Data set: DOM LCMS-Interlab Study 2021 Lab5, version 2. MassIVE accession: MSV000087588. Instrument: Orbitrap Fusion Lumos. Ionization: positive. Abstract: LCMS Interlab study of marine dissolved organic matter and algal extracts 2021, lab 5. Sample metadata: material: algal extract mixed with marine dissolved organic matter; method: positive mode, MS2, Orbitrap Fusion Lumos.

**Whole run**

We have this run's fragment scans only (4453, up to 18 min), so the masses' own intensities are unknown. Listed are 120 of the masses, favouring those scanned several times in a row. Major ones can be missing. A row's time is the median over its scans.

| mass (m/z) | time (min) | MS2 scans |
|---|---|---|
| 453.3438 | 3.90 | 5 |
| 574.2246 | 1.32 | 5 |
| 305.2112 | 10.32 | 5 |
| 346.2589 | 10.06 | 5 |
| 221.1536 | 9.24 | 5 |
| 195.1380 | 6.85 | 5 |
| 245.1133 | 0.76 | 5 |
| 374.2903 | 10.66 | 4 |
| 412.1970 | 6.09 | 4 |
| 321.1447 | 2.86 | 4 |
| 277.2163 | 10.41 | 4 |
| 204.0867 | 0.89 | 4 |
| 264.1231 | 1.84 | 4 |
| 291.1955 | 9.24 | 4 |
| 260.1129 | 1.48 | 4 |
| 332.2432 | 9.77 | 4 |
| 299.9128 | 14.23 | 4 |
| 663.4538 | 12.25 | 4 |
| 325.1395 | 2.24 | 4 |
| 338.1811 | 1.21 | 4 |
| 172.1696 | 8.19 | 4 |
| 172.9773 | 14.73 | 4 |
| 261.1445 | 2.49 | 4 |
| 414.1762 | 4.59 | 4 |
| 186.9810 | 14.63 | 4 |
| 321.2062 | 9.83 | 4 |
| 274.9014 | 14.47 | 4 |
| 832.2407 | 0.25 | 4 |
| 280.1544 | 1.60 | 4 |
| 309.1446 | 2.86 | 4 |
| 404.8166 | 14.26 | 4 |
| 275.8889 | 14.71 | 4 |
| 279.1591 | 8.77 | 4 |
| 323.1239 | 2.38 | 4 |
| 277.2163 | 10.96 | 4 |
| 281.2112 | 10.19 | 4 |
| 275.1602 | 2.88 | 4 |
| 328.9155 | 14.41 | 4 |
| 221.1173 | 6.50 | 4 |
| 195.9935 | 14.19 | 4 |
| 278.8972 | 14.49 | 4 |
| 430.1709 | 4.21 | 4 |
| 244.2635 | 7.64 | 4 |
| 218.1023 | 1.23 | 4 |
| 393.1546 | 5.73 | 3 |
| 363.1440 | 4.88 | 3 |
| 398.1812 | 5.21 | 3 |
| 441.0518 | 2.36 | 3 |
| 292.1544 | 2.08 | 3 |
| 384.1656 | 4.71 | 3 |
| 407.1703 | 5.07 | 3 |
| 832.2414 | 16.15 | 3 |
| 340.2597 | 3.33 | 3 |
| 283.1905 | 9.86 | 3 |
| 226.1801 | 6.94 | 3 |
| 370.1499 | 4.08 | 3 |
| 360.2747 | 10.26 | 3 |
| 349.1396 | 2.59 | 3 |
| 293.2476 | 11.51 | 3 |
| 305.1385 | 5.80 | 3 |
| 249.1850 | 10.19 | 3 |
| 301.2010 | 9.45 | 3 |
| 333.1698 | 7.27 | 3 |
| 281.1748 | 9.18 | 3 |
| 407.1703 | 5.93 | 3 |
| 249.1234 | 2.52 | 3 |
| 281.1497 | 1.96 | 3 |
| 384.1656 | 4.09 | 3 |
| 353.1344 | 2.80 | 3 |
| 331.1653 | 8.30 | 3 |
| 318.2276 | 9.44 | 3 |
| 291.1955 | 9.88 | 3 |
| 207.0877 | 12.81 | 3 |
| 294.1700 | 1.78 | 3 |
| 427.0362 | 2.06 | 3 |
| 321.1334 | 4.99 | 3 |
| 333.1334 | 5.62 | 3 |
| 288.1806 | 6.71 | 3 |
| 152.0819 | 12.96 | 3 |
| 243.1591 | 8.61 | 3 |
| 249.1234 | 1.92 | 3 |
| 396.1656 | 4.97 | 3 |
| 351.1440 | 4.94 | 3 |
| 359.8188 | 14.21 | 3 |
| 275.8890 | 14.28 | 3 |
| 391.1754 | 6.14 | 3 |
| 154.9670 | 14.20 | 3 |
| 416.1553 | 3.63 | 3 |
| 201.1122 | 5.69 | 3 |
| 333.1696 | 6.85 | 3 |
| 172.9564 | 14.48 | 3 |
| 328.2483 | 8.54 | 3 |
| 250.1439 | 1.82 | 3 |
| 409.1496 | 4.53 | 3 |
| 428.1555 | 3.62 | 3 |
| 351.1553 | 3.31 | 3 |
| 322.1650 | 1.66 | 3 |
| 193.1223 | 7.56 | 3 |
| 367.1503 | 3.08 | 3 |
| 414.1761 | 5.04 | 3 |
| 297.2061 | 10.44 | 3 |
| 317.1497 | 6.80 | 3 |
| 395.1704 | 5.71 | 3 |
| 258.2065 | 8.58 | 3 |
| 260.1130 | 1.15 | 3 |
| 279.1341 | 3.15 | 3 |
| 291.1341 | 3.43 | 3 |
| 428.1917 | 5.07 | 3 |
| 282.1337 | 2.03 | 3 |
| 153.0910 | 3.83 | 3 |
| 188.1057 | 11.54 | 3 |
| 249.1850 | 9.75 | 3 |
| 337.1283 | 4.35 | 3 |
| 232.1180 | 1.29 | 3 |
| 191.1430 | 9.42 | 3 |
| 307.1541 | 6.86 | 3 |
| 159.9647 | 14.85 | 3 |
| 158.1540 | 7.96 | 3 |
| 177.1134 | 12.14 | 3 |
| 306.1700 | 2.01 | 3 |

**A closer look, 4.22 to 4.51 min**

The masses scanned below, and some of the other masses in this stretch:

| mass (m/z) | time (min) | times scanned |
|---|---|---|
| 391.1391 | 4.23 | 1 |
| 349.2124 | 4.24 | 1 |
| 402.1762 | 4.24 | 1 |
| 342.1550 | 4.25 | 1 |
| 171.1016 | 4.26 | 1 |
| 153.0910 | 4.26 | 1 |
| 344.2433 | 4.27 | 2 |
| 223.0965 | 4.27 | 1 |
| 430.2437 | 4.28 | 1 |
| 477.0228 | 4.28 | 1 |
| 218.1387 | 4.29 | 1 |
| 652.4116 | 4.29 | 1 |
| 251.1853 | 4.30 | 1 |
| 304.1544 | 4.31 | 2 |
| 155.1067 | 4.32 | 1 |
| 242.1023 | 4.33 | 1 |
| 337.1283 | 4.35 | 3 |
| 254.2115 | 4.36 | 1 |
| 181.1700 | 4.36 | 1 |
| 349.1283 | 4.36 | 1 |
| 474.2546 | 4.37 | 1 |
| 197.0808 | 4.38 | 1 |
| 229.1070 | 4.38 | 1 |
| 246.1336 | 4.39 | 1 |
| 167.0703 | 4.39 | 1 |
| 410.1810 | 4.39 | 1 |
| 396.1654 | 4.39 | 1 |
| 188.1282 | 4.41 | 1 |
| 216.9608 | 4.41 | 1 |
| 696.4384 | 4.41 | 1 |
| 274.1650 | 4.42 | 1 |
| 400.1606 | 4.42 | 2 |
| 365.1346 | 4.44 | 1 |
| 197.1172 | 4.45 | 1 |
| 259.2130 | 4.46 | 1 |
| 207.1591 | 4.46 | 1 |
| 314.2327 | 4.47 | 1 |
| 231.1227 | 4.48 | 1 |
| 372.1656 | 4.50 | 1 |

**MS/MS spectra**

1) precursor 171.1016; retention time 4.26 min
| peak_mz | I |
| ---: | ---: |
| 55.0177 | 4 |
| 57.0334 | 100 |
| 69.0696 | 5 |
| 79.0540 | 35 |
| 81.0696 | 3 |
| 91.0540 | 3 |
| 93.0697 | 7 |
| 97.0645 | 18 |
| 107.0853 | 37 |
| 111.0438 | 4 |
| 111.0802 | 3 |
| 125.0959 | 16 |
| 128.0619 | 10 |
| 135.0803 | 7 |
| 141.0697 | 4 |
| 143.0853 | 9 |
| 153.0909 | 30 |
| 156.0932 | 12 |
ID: The ion is C9H15O3+. Confidence 1.00.
Peak assignments:
  153.0909: C9H13O2+ loss of H2O
  135.0803: C9H11O+ loss of 2 H2O
  125.0959: C8H13O+ loss of CH2O2
  107.0853: C8H11+ loss of CH2O2 + H2O
  97.0645: C6H9O+ loss of C3H6O2
  93.0697: C7H9+ loss of C2H6O3
  79.0540: C6H7+ loss of C3H8O3
  69.0696: C5H9+ loss of C4H6O3
  57.0334: C3H5O+ loss of C6H10O2
  55.0177: C3H3O+ loss of C6H12O2

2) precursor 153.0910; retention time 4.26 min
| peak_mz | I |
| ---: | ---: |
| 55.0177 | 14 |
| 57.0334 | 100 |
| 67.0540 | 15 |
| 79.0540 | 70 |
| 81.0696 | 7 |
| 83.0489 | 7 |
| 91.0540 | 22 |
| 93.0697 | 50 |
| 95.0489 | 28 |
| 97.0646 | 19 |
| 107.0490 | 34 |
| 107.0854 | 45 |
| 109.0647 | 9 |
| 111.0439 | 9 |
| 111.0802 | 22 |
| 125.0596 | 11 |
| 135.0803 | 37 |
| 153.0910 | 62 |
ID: The ion is C9H13O2+. Confidence 1.00.
Peak assignments:
  153.0910: C9H13O2+ (precursor)
  135.0803: C9H11O+ loss of H2O
  125.0596: C7H9O2+ loss of C2H4
  111.0802: C7H11O+ loss of C2H2O
  111.0439: C6H7O2+ loss of C3H6
  109.0647: C7H9O+ loss of C2H4O
  107.0854: C8H11+ loss of CH2O2
  107.0490: C7H7O+ loss of C2H6O
  97.0646: C6H9O+ loss of C3H4O
  95.0489: C6H7O+ loss of C3H6O
  93.0697: C7H9+ loss of C2H4O2
  91.0540: C7H7+ loss of C2H6O2
  83.0489: C5H7O+ loss of C4H6O
  81.0696: C6H9+ loss of C3H4O2
  79.0540: C6H7+ loss of C3H6O2
  67.0540: C5H7+ loss of C4H6O2
  57.0334: C3H5O+ loss of C6H8O
  55.0177: C3H3O+ loss of C6H10O

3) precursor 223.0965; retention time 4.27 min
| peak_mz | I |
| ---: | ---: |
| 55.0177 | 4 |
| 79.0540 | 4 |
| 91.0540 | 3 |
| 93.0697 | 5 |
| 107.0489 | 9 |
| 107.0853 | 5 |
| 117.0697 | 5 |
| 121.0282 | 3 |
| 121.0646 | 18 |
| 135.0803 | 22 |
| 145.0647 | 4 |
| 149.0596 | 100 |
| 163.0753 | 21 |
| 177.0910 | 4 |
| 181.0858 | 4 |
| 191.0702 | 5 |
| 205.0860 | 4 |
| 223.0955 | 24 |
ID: The ion is C12H15O4+. Confidence 1.00.
Peak assignments:
  223.0955: C12H15O4+ (precursor)
  191.0702: C11H11O3+ loss of CH4O
  181.0858: C10H13O3+ loss of C2H2O
  177.0910: C11H13O2+ loss of CH2O2
  163.0753: C10H11O2+ loss of C2H4O2
  149.0596: C9H9O2+ loss of C3H6O2
  145.0647: C10H9O+ loss of C2H6O3
  135.0803: C9H11O+ loss of C3H4O3
  121.0646: C8H9O+ loss of C4H6O3
  117.0697: C9H9+ loss of C3H6O4
  107.0853: C8H11+ loss of C4H4O4
  107.0489: C7H7O+ loss of C5H8O3
  93.0697: C7H9+ loss of C5H6O4

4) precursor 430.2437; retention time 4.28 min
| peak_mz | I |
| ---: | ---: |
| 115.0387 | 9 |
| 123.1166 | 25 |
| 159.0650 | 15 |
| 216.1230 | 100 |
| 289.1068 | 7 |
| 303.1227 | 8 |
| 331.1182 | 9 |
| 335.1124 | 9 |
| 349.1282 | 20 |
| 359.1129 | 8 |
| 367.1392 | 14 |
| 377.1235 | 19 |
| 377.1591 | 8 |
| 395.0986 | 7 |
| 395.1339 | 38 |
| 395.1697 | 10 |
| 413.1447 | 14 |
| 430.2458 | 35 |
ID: Fragments with one fitting formula: 159.0650 C7H11O4+, 123.1166 C9H15+, 115.0387 C5H7O3+.

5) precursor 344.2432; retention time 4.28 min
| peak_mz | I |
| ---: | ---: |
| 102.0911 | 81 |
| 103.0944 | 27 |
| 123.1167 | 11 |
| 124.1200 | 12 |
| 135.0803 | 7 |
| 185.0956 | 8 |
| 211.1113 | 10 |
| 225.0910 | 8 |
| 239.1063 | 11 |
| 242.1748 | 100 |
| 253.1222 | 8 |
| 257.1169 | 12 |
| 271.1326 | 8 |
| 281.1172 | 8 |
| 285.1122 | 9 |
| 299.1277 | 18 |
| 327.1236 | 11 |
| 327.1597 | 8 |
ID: Best ion formula, uncertain: C18H34NO5+. Confidence 0.78.
Peak assignments:
  242.1748: C13H24NO3+ loss of C5H10O2
  185.0956: C13H13O+
  135.0803: C9H11O+
  123.1167: C9H15+

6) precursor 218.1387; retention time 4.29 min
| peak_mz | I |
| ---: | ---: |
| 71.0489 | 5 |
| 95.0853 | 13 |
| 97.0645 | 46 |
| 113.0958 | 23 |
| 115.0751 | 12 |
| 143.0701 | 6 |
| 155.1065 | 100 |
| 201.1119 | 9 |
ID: The ion is C10H20NO4+. Confidence 1.00.
Peak assignments:
  201.1119: C10H17O4+ loss of NH3
  155.1065: C9H15O2+ loss of CH5NO2
  143.0701: C7H11O3+ loss of C3H9NO
  115.0751: C6H11O2+ loss of C4H9NO2
  113.0958: C7H13O+ loss of C3H7NO3
  97.0645: C6H9O+ loss of C4H11NO3
  95.0853: C7H11+ loss of C3H9NO4
  71.0489: C4H7O+ loss of C6H13NO3

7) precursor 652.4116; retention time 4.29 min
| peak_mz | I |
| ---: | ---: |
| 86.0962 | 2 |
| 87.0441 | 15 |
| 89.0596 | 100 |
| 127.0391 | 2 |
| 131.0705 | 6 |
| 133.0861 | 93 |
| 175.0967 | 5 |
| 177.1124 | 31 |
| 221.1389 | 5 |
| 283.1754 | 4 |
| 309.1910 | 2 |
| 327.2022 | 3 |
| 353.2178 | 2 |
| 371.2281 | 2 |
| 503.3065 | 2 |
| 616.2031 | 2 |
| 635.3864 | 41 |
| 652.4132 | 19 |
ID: [M+NH4]+ of C28H58O15, probably HO-PEG14-OH, OCCOCCOCCOCCOCCOCCOCCOCCOCCOCCOCCOCCOCCOCCO. Confidence 0.84. Likely class: Organooxygen compounds.
Chance of each structure for C28H58O15 [M+NH4]+:
  HO-PEG14-OH, OCCOCCOCCOCCOCCOCCOCCOCCOCCOCCOCCOCCOCCOCCO: 84%
  other: 16%
Peak assignments:
  652.4132: C28H62NO15+ (precursor)
  283.1754: C12H27O7+ (piece *OCCOCCOCCOCCOCCOCCO)
  221.1389: C10H21O5+ (piece *CCOCCOCCOCCOCCO)
  177.1124: C8H17O4+ (piece *CCOCCOCCOCCO)
  175.0967: C8H15O4+
  133.0861: C6H13O3+ (piece *CCOCCOCCO)
  131.0705: C6H11O3+
  89.0596: C4H9O2+ (piece *CCOCCO)
  87.0441: C4H7O2+

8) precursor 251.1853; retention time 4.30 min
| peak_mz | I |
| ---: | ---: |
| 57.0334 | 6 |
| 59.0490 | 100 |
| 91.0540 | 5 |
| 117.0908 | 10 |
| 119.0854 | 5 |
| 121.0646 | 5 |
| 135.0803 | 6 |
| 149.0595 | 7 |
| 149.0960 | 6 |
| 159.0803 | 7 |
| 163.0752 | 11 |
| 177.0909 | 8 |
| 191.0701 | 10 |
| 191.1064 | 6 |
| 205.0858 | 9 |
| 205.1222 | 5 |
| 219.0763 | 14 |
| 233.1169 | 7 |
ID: Ion C12H27O5+, likely [M+H]+ of C12H26O5; structure open. Confidence 0.90. Likely class: Organooxygen compounds. This scan alone may not settle the call.
Chance of each structure for C12H26O5 [M+H]+:
  Tetrapropylene glycol, CC(O)COC(C)COC(C)COC(C)CO: 15%
  other: 85%
Peak assignments:
  149.0960: C10H13O+
  135.0803: C9H11O+
  121.0646: C8H9O+
  119.0854: C9H11+
  117.0908: C6H13O2+ loss of C6H14O3
  91.0540: C7H7+
  59.0490: C3H7O+ loss of C9H20O4
  57.0334: C3H5O+

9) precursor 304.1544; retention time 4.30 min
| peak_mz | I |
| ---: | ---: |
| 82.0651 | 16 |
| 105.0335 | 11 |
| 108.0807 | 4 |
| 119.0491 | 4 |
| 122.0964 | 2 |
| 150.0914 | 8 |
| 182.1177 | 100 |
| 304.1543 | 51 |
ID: C17H21NO4, seen as [M+H]+. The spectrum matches Cocaine, COC(=O)C1C(OC(=O)c2ccccc2)CC2CCC1N2C (MSI level 2). Class: Benzenoids > Benzene and substituted derivatives.
Peak assignments:
  304.1543: C17H22NO4+ (precursor)
  182.1177: C10H16NO2+ (piece *C1CC2CCC(C1C(=O)OC)N2C)
  150.0914: C9H12NO+ loss of C8H10O3
  122.0964: C8H12N+ loss of C9H10O4
  119.0491: C8H7O+ loss of C9H15NO3
  108.0807: C7H10N+ loss of C10H12O4
  105.0335: C7H5O+ benzoyl
  82.0651: C5H8N+

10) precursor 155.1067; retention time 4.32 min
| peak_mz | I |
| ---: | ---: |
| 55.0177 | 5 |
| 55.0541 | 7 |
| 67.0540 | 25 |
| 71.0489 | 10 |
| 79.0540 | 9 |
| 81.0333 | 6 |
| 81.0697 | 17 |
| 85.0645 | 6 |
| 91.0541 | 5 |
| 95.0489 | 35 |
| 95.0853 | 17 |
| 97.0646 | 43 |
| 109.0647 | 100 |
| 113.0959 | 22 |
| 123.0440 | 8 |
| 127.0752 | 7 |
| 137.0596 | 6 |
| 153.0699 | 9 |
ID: The ion is C9H15O2+. Confidence 1.00.
Peak assignments:
  127.0752: C7H11O2+ loss of C2H4
  113.0959: C7H13O+ loss of C2H2O
  109.0647: C7H9O+ loss of C2H6O
  97.0646: C6H9O+ loss of C3H6O
  95.0853: C7H11+ loss of C2H4O2
  95.0489: C6H7O+ loss of C3H8O
  91.0541: C7H7+
  85.0645: C5H9O+ loss of C4H6O
  81.0697: C6H9+ loss of C3H6O2
  81.0333: C5H5O+ loss of C4H10O
  79.0540: C6H7+ loss of C3H8O2
  71.0489: C4H7O+ loss of C5H8O
  67.0540: C5H7+ loss of C4H8O2
  55.0541: C4H7+ loss of C5H8O2
  55.0177: C3H3O+ loss of C6H12O

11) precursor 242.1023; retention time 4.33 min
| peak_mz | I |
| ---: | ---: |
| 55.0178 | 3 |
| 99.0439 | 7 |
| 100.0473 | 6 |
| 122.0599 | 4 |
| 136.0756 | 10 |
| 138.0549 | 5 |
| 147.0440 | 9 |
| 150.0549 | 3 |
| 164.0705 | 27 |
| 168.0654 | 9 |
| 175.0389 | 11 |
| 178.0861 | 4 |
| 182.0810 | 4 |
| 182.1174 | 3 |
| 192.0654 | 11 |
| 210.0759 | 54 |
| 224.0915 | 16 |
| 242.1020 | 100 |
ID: Ion C11H16NO5+, likely [M+H]+ of C11H15NO5; structure open. Confidence 0.83.
Peak assignments:
  242.1020: C11H16NO5+ (precursor)
  224.0915: C11H14NO4+ loss of H2O
  210.0759: C10H12NO4+ loss of CH4O
  192.0654: C10H10NO3+
  182.0810: C9H12NO3+ loss of C2H4O2
  178.0861: C10H12NO2+ loss of CH2O2 + H2O
  175.0389: C10H7O3+
  168.0654: C8H10NO3+ loss of C3H6O2
  164.0705: C9H10NO2+ loss of C2H6O3
  150.0549: C8H8NO2+ loss of C3H8O3
  147.0440: C9H7O2+
  138.0549: C7H8NO2+ loss of C4H8O3
  136.0756: C8H10NO+ loss of C3H6O4
  122.0599: C7H8NO+ loss of C4H8O4
  99.0439: C5H7O2+ loss of C6H9NO3
  55.0178: C3H3O+ loss of C8H13NO4

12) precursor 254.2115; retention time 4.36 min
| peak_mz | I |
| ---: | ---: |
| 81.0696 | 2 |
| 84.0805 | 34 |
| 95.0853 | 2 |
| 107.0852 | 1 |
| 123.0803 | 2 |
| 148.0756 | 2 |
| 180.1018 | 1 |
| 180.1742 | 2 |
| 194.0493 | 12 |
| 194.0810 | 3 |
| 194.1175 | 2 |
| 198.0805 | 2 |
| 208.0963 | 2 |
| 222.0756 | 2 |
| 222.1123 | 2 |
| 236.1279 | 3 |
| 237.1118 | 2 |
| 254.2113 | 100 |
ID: The ion is C15H28NO2+. Confidence 0.91.
Peak assignments:
  254.2113: C15H28NO2+ (precursor)
  180.1742: C12H22N+ loss of C3H6O2
  123.0803: C8H11O+ loss of C7H17NO
  107.0852: C8H11+ loss of C7H17NO2
  95.0853: C7H11+ loss of C8H17NO2
  84.0805: C5H10N+ loss of C10H18O2
  81.0696: C6H9+ loss of C9H19NO2

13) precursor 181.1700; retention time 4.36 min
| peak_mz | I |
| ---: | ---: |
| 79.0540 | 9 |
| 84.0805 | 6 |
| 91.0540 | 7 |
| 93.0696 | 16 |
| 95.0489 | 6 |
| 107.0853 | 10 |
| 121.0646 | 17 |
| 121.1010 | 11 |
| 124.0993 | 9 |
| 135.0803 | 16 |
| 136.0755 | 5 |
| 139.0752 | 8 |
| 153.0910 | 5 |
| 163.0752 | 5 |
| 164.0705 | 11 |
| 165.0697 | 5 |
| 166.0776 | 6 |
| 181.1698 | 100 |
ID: The ion is C11H21N2+. Another ion of the same compound would help confirm this.

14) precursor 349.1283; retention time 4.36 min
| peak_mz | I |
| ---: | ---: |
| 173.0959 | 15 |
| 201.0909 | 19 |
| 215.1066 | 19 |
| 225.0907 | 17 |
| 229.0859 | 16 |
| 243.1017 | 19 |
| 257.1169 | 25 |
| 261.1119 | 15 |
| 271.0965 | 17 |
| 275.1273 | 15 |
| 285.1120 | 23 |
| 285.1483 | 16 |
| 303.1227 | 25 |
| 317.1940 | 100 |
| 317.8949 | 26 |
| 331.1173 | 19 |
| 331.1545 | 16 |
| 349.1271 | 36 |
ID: Ion C18H21O7+, likely [M+H]+ of C18H20O7; structure open. Confidence 0.82.
Peak assignments:
  349.1271: C18H21O7+ (precursor)
  331.1173: C18H19O6+ loss of H2O
  303.1227: C17H19O5+ loss of CH2O2
  285.1120: C17H17O4+ loss of CH2O2 + H2O
  275.1273: C16H19O4+ loss of C2H2O3
  271.0965: C16H15O4+ loss of C2H6O3
  261.1119: C15H17O4+ loss of C3H4O3
  257.1169: C16H17O3+ loss of C2H4O4
  243.1017: C15H15O3+ loss of C3H6O4
  229.0859: C14H13O3+ loss of C4H8O4
  225.0907: C15H13O2+ loss of C3H8O5
  215.1066: C14H15O2+ loss of C4H6O5
  201.0909: C13H13O2+ loss of C5H8O5
  173.0959: C12H13O+ loss of C6H8O6

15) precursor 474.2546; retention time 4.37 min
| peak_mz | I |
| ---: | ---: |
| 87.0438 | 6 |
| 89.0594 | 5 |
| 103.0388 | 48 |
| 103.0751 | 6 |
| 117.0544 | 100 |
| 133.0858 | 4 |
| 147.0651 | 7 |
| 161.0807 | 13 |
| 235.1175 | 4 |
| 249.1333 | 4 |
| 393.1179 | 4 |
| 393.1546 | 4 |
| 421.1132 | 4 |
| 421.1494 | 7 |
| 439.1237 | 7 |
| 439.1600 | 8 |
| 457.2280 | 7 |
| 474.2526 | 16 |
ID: Tentatively COC(=O)COCCOCCOCCOCCOCCOCCOCCOCC(=O)O (C19H36O12, [M+NH4]+). Confidence 0.53. Likely class: Carboxylic acids and derivatives.
Chance of each structure for C19H36O12 [M+NH4]+:
  COC(=O)COCCOCCOCCOCCOCCOCCOCCOCC(=O)O: 53%
  other: 47%
Peak assignments:
  474.2526: C19H40NO12+ (precursor)
  457.2280: C19H37O12+ loss of NH3
  249.1333: C11H21O6+
  161.0807: C7H13O4+
  147.0651: C6H11O4+
  133.0858: C6H13O3+
  117.0544: C5H9O3+
  103.0751: C5H11O2+
  103.0388: C4H7O3+
  89.0594: C4H9O2+
  87.0438: C4H7O2+

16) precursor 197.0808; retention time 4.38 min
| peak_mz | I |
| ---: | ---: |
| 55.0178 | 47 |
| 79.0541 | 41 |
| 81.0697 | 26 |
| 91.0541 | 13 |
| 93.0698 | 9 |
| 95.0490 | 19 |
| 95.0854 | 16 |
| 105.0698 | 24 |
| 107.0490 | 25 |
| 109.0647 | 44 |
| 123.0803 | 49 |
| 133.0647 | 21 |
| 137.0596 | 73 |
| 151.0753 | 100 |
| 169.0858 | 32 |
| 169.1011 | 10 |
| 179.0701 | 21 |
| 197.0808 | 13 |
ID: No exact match. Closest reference: a known compound, CC(C(=O)O)=C1CCC2(C)CCC(=O)C(C)C2C1=O ([M+H]+ 265.1434), shifted by -68.0626 (-C5H8). So [M+H]+ of C10H12O4. The link is tentative.
Peak assignments:
  197.0808: C10H13O4+ (precursor)
  179.0701: C10H11O3+ loss of H2O
  169.0858: C9H13O3+ loss of CO
  151.0753: C9H11O2+ loss of CH2O2
  137.0596: C8H9O2+ loss of C2H4O2
  133.0647: C9H9O+ loss of CH2O2 + H2O
  123.0803: C8H11O+ loss of C2H2O3
  109.0647: C7H9O+ loss of C3H4O3
  107.0490: C7H7O+ loss of C3H6O3
  105.0698: C8H9+ loss of C2H4O4
  95.0854: C7H11+ loss of C3H2O4
  95.0490: C6H7O+ loss of C4H6O3
  93.0698: C7H9+ loss of C3H4O4
  91.0541: C7H7+ loss of C3H6O4
  81.0697: C6H9+ loss of C4H4O4
  79.0541: C6H7+ loss of C4H6O4
  55.0178: C3H3O+ loss of C7H10O3

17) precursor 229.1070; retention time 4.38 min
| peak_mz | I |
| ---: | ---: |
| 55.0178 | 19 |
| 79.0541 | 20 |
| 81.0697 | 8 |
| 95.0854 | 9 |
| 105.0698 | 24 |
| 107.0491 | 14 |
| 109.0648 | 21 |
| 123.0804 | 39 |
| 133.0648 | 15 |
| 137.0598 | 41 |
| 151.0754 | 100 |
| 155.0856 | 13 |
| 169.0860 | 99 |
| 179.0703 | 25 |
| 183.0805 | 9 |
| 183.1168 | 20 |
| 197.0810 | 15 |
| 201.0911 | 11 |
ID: Ion C11H17O5+, likely [M+H]+ of C11H16O5; structure open. Confidence 0.85.
Peak assignments:
  197.0810: C10H13O4+ loss of CH4O
  179.0703: C10H11O3+
  169.0860: C9H13O3+ loss of C2H4O2
  151.0754: C9H11O2+ loss of C2H6O3
  137.0598: C8H9O2+ loss of C3H8O3
  133.0648: C9H9O+
  123.0804: C8H11O+ loss of C3H6O4
  109.0648: C7H9O+ loss of C4H8O4
  107.0491: C7H7O+ loss of C4H10O4
  105.0698: C8H9+ loss of C3H8O5
  95.0854: C7H11+ loss of C4H6O5
  81.0697: C6H9+ loss of C5H8O5
  79.0541: C6H7+ loss of C5H10O5
  55.0178: C3H3O+ loss of C8H14O4

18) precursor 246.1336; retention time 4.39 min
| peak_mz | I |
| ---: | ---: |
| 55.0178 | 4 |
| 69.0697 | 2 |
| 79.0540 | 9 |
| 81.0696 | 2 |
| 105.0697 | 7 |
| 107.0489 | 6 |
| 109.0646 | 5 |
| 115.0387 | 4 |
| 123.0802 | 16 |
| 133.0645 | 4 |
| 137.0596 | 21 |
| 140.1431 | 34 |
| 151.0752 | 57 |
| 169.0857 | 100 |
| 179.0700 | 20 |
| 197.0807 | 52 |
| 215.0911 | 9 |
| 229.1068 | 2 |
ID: Elutes with scan 17, and the two masses fit one molecule, C11H16O5, as [M+H]+ there and [M+NH4]+ here. The ion is then C11H20NO5+.
Peak assignments:
  215.0911: C10H15O5+ loss of CH5N
  197.0807: C10H13O4+
  179.0700: C10H11O3+
  169.0857: C9H13O3+ loss of C2H7NO2
  151.0752: C9H11O2+
  137.0596: C8H9O2+
  133.0645: C9H9O+
  123.0802: C8H11O+ loss of C3H9NO4
  115.0387: C5H7O3+ loss of C6H13NO2
  109.0646: C7H9O+ loss of C4H11NO4
  107.0489: C7H7O+
  105.0697: C8H9+
  79.0540: C6H7+ loss of C5H13NO5
  55.0178: C3H3O+ loss of C8H17NO4

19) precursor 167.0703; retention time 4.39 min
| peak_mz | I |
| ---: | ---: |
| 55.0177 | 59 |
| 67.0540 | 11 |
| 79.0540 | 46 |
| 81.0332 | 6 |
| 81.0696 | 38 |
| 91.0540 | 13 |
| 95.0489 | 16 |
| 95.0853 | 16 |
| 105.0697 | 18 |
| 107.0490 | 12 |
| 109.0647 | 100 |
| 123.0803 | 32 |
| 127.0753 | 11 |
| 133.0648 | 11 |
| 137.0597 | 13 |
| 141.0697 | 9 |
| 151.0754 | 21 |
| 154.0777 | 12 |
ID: The ion is C9H11O3+. Confidence 1.00.
Peak assignments:
  137.0597: C8H9O2+ loss of CH2O
  123.0803: C8H11O+ loss of CO2
  109.0647: C7H9O+ loss of C2H2O2
  107.0490: C7H7O+ loss of C2H4O2
  105.0697: C8H9+ loss of CH2O3
  95.0853: C7H11+ loss of C2O3
  95.0489: C6H7O+ loss of C3H4O2
  91.0540: C7H7+ loss of C2H4O3
  81.0696: C6H9+ loss of C3H2O3
  81.0332: C5H5O+ loss of C4H6O2
  79.0540: C6H7+ loss of C3H4O3
  67.0540: C5H7+ loss of C4H4O3
  55.0177: C3H3O+ loss of C6H8O2

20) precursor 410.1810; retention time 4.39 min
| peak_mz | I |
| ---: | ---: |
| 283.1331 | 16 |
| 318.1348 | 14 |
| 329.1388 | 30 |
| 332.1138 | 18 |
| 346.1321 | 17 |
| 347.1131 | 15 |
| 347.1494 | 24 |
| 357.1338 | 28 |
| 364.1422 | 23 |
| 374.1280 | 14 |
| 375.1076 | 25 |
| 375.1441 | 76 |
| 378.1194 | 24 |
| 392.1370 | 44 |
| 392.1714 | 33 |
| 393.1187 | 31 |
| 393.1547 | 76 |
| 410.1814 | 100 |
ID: Ion C20H28NO8+, likely [M+NH4]+ of C20H24O8; structure open.

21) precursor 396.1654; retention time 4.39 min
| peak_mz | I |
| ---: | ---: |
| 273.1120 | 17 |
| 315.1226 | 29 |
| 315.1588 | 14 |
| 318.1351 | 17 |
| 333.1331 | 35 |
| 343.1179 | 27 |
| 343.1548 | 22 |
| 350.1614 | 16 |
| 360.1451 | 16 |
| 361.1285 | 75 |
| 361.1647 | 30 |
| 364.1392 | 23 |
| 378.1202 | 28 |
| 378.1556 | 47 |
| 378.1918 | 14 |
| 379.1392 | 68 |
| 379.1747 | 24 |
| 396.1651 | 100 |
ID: The ion is C19H26NO8+. Confidence 1.00.
Peak assignments:
  396.1651: C19H26NO8+ (precursor)
  379.1392: C19H23O8+ loss of NH3
  364.1392: C18H22NO7+ loss of CH4O
  361.1285: C19H21O7+ loss of H2O + NH3
  343.1179: C19H19O6+ loss of 2 H2O + NH3
  333.1331: C18H21O6+ loss of CH5NO2
  315.1226: C18H19O5+
  273.1120: C16H17O4+ loss of C3H9NO4

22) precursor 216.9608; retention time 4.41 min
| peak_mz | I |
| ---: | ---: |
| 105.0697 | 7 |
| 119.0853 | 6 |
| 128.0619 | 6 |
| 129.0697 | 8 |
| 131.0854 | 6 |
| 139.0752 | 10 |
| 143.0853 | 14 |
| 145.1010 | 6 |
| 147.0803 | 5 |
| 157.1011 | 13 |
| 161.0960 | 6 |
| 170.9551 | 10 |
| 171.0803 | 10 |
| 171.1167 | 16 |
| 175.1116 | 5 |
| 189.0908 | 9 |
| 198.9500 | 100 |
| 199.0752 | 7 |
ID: Ion C6H6BrN2O2+, likely [M+H]+ of C6H5BrN2O2; structure open. Confidence 0.94.
Chance of each structure for C6H5BrN2O2 [M+H]+:
  2-amino-5-bromopyridine-3-carboxylic acid, Nc1ncc(Br)cc1C(=O)O: 34%
  other: 66%
Peak assignments:
  198.9500: C6H4BrN2O+ loss of H2O
  170.9551: C5H4BrN2+ loss of CH2O2

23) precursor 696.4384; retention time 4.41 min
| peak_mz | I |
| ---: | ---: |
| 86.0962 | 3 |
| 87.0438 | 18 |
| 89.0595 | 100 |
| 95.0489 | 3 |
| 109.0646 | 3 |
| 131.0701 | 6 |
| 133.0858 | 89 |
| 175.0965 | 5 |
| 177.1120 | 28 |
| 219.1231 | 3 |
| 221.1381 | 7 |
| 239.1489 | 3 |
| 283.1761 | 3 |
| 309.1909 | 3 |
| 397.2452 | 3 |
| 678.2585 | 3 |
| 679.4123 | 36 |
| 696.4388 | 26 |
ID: [M+NH4]+ of C30H62O16, probably HO-PEG15-OH, OCCOCCOCCOCCOCCOCCOCCOCCOCCOCCOCCOCCOCCOCCOCCO. Confidence 0.86. Likely class: Organooxygen compounds.
Chance of each structure for C30H62O16 [M+NH4]+:
  HO-PEG15-OH, OCCOCCOCCOCCOCCOCCOCCOCCOCCOCCOCCOCCOCCOCCOCCO: 86%
  other: 14%
Peak assignments:
  696.4388: C30H66NO16+ (precursor)
  221.1381: C10H21O5+ (piece *CCOCCOCCOCCOCCO)
  177.1120: C8H17O4+ (piece *CCOCCOCCOCCO)
  175.0965: C8H15O4+
  133.0858: C6H13O3+ (piece *CCOCCOCCO)
  131.0701: C6H11O3+
  89.0595: C4H9O2+ (piece *CCOCCO)
  87.0438: C4H7O2+

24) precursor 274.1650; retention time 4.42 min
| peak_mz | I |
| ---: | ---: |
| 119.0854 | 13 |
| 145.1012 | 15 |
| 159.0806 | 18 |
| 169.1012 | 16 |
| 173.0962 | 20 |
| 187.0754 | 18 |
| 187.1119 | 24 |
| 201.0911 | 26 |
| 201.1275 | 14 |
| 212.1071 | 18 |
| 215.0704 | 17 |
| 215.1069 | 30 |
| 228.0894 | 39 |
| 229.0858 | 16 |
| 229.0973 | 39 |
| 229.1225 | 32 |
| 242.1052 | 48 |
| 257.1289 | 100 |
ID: The ion is C13H24NO5+. This scan alone may not settle the call. Much of the strong signal is not assigned to this ion.

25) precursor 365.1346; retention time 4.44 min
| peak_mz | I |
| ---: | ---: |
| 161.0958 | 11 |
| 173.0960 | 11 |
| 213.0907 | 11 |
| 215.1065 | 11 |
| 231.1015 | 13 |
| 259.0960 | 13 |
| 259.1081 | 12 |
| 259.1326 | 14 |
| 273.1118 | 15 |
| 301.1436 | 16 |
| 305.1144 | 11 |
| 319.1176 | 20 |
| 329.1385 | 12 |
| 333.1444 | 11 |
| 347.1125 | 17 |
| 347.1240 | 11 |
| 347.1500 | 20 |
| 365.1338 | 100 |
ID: Best ion formula, uncertain: C17H21N2O7+. The call may need more than this one scan. Confidence 0.57.
Peak assignments:
  365.1338: C17H21N2O7+ (precursor)
  347.1240: C17H19N2O6+ loss of H2O
  273.1118: C16H17O4+ loss of CH4N2O3
  259.1326: C16H19O3+ loss of CH2N2O4
  259.1081: C14H15N2O3+ loss of C3H6O4
  259.0960: C15H15O4+ loss of C2H6N2O3
  231.1015: C14H15O3+ loss of C3H6N2O4
  215.1065: C14H15O2+ loss of C3H6N2O5
  213.0907: C14H13O2+ loss of C3H8N2O5
  173.0960: C12H13O+ loss of C5H8N2O6
  161.0958: C11H13O+

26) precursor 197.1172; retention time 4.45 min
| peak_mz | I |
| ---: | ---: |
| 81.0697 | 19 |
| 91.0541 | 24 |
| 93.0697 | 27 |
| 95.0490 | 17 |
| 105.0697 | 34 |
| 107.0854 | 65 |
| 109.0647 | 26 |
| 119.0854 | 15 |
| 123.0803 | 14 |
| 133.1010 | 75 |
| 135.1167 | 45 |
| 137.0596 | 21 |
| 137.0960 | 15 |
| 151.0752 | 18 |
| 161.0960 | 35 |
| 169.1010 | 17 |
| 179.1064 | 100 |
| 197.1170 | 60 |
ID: [M+H]+ of C11H16O3; probably Loliolide, CC1(C)CC(O)CC2(C)OC(=O)C=C12 or a near isomer. Confidence 0.78.
Chance of each structure for C11H16O3 [M+H]+:
  Loliolide, CC1(C)CC(O)CC2(C)OC(=O)C=C12: 41%
  other: 59%
Peak assignments:
  197.1170: C11H17O3+ (precursor)
  179.1064: C11H15O2+ loss of H2O
  161.0960: C11H13O+ loss of 2 H2O
  151.0752: C9H11O2+ loss of C2H6O
  137.0960: C9H13O+ loss of C2H4O2
  137.0596: C8H9O2+ loss of C3H8O
  135.1167: C10H15+ loss of CH2O3
  133.1010: C10H13+ loss of CH2O2 + H2O
  123.0803: C8H11O+ loss of C3H6O2
  119.0854: C9H11+ loss of C2H6O3
  109.0647: C7H9O+ loss of C4H8O2
  107.0854: C8H11+ loss of C3H6O3
  105.0697: C8H9+ loss of C3H8O3
  95.0490: C6H7O+ loss of C5H10O2
  93.0697: C7H9+ loss of C4H8O3
  91.0541: C7H7+ loss of C4H10O3
  81.0697: C6H9+ loss of C5H8O3

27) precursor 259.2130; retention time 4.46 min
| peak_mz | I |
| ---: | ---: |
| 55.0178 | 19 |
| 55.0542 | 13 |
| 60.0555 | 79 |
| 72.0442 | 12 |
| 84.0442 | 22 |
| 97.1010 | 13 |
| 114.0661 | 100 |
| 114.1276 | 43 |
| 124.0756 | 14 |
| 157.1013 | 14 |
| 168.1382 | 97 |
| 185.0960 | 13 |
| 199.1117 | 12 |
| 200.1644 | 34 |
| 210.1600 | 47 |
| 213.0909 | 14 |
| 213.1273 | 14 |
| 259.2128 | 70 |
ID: Ion C12H27N4O2+, likely [M+H]+ of C12H26N4O2; structure open. Confidence 0.76. Likely class: Carboxylic acids and derivatives.
Peak assignments:
  259.2128: C12H27N4O2+ (precursor)
  210.1600: C11H20N3O+
  200.1644: C11H22NO2+ loss of CH5N3
  168.1382: C10H18NO+ loss of C2H9N3O
  124.0756: C7H10NO+
  114.1276: C7H16N+ loss of C5H11N3O2
  114.0661: C4H8N3O+ loss of C8H19NO
  97.1010: C7H13+ loss of C5H14N4O2
  84.0442: C4H6NO+ loss of C8H21N3O
  72.0442: C3H6NO+ loss of C9H21N3O
  55.0542: C4H7+
  55.0178: C3H3O+

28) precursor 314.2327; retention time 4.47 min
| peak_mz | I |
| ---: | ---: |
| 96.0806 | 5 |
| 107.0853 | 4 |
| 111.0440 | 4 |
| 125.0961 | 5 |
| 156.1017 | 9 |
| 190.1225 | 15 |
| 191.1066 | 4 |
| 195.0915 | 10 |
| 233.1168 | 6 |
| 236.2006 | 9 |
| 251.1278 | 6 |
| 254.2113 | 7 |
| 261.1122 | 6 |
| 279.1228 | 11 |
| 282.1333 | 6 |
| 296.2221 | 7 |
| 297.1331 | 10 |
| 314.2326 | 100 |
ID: Neutral losses: H2O to 296.2221, C2H4O2 to 254.2113. Fragments with one fitting formula: 156.1017 C8H14NO2+, 125.0961 C8H13O+, 111.0440 C6H7O2+, 107.0853 C8H11+, 96.0806 C6H10N+.

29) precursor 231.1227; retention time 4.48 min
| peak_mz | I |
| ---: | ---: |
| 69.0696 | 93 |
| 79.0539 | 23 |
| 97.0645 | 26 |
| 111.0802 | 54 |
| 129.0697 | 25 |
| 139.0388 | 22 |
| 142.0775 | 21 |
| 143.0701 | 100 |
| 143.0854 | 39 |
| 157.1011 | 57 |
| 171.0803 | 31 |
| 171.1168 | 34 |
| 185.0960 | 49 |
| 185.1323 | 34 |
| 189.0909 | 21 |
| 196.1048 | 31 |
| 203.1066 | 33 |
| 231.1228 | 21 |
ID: The ion is C11H19O5+. Another ion of the same compound would help confirm this.

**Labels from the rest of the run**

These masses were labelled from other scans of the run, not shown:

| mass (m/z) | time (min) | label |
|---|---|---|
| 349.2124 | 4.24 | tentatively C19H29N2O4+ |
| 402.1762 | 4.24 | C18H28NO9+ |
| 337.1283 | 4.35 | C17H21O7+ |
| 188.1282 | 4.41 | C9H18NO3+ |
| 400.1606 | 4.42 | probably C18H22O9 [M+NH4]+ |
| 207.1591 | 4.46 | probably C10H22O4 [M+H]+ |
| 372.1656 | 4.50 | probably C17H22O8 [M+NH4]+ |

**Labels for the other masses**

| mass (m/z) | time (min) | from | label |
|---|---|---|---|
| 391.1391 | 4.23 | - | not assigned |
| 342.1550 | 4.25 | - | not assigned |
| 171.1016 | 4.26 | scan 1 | C9H15O3+ |
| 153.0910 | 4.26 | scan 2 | C9H13O2+ |
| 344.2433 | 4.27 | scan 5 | tentatively C18H34NO5+ |
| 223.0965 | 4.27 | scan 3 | C12H15O4+ |
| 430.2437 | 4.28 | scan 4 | not assigned |
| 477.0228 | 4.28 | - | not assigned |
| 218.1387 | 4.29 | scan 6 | C10H20NO4+ |
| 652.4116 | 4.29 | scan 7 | likely HO-PEG14-OH, C28H58O15 [M+NH4]+, usually a lab contaminant |
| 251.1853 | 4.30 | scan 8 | probably C12H26O5 [M+H]+ |
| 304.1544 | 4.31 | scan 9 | putatively Cocaine, C17H21NO4 [M+H]+ |
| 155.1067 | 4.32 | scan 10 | C9H15O2+ |
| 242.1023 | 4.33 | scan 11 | probably C11H15NO5 [M+H]+ |
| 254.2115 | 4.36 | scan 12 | C15H28NO2+ |
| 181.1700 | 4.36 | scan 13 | probably C11H21N2+ |
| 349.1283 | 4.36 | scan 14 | probably C18H20O7 [M+H]+ |
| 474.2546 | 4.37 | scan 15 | tentatively COC(=O)COCCOCCOCCOCCOCCOCCOCCOCC(=O)O, C19H36O12 [M+NH4]+, usually a lab contaminant |
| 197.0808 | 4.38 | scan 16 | probably C10H12O4 [M+H]+ |
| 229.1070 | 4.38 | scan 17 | probably C11H16O5 [M+H]+ |
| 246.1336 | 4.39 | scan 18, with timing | probably [M+NH4]+ of the molecule that gives 229.1070 (C11H16O5) |
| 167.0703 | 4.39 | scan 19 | C9H11O3+ |
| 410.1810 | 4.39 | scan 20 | probably C20H24O8 [M+NH4]+ |
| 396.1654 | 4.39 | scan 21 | C19H26NO8+ |
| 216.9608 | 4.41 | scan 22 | probably C6H5BrN2O2 [M+H]+ |
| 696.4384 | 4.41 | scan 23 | likely HO-PEG15-OH, C30H62O16 [M+NH4]+, usually a lab contaminant |
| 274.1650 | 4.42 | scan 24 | probably C13H24NO5+ (the spectrum may be mixed) |
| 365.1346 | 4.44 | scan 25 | tentatively C17H21N2O7+ |
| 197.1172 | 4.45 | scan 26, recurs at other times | likely Loliolide or an isomer, C11H16O3 [M+H]+ (perhaps background, or a peak's tail) |
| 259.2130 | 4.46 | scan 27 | probably C12H26N4O2 [M+H]+ |
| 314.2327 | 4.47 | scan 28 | not assigned |
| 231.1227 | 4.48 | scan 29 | probably C11H19O5+ |

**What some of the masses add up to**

- At 4.38 min, 2 masses probably come from one molecule, C11H16O5: 229.1070 [M+H]+ and 246.1336 [M+NH4]+.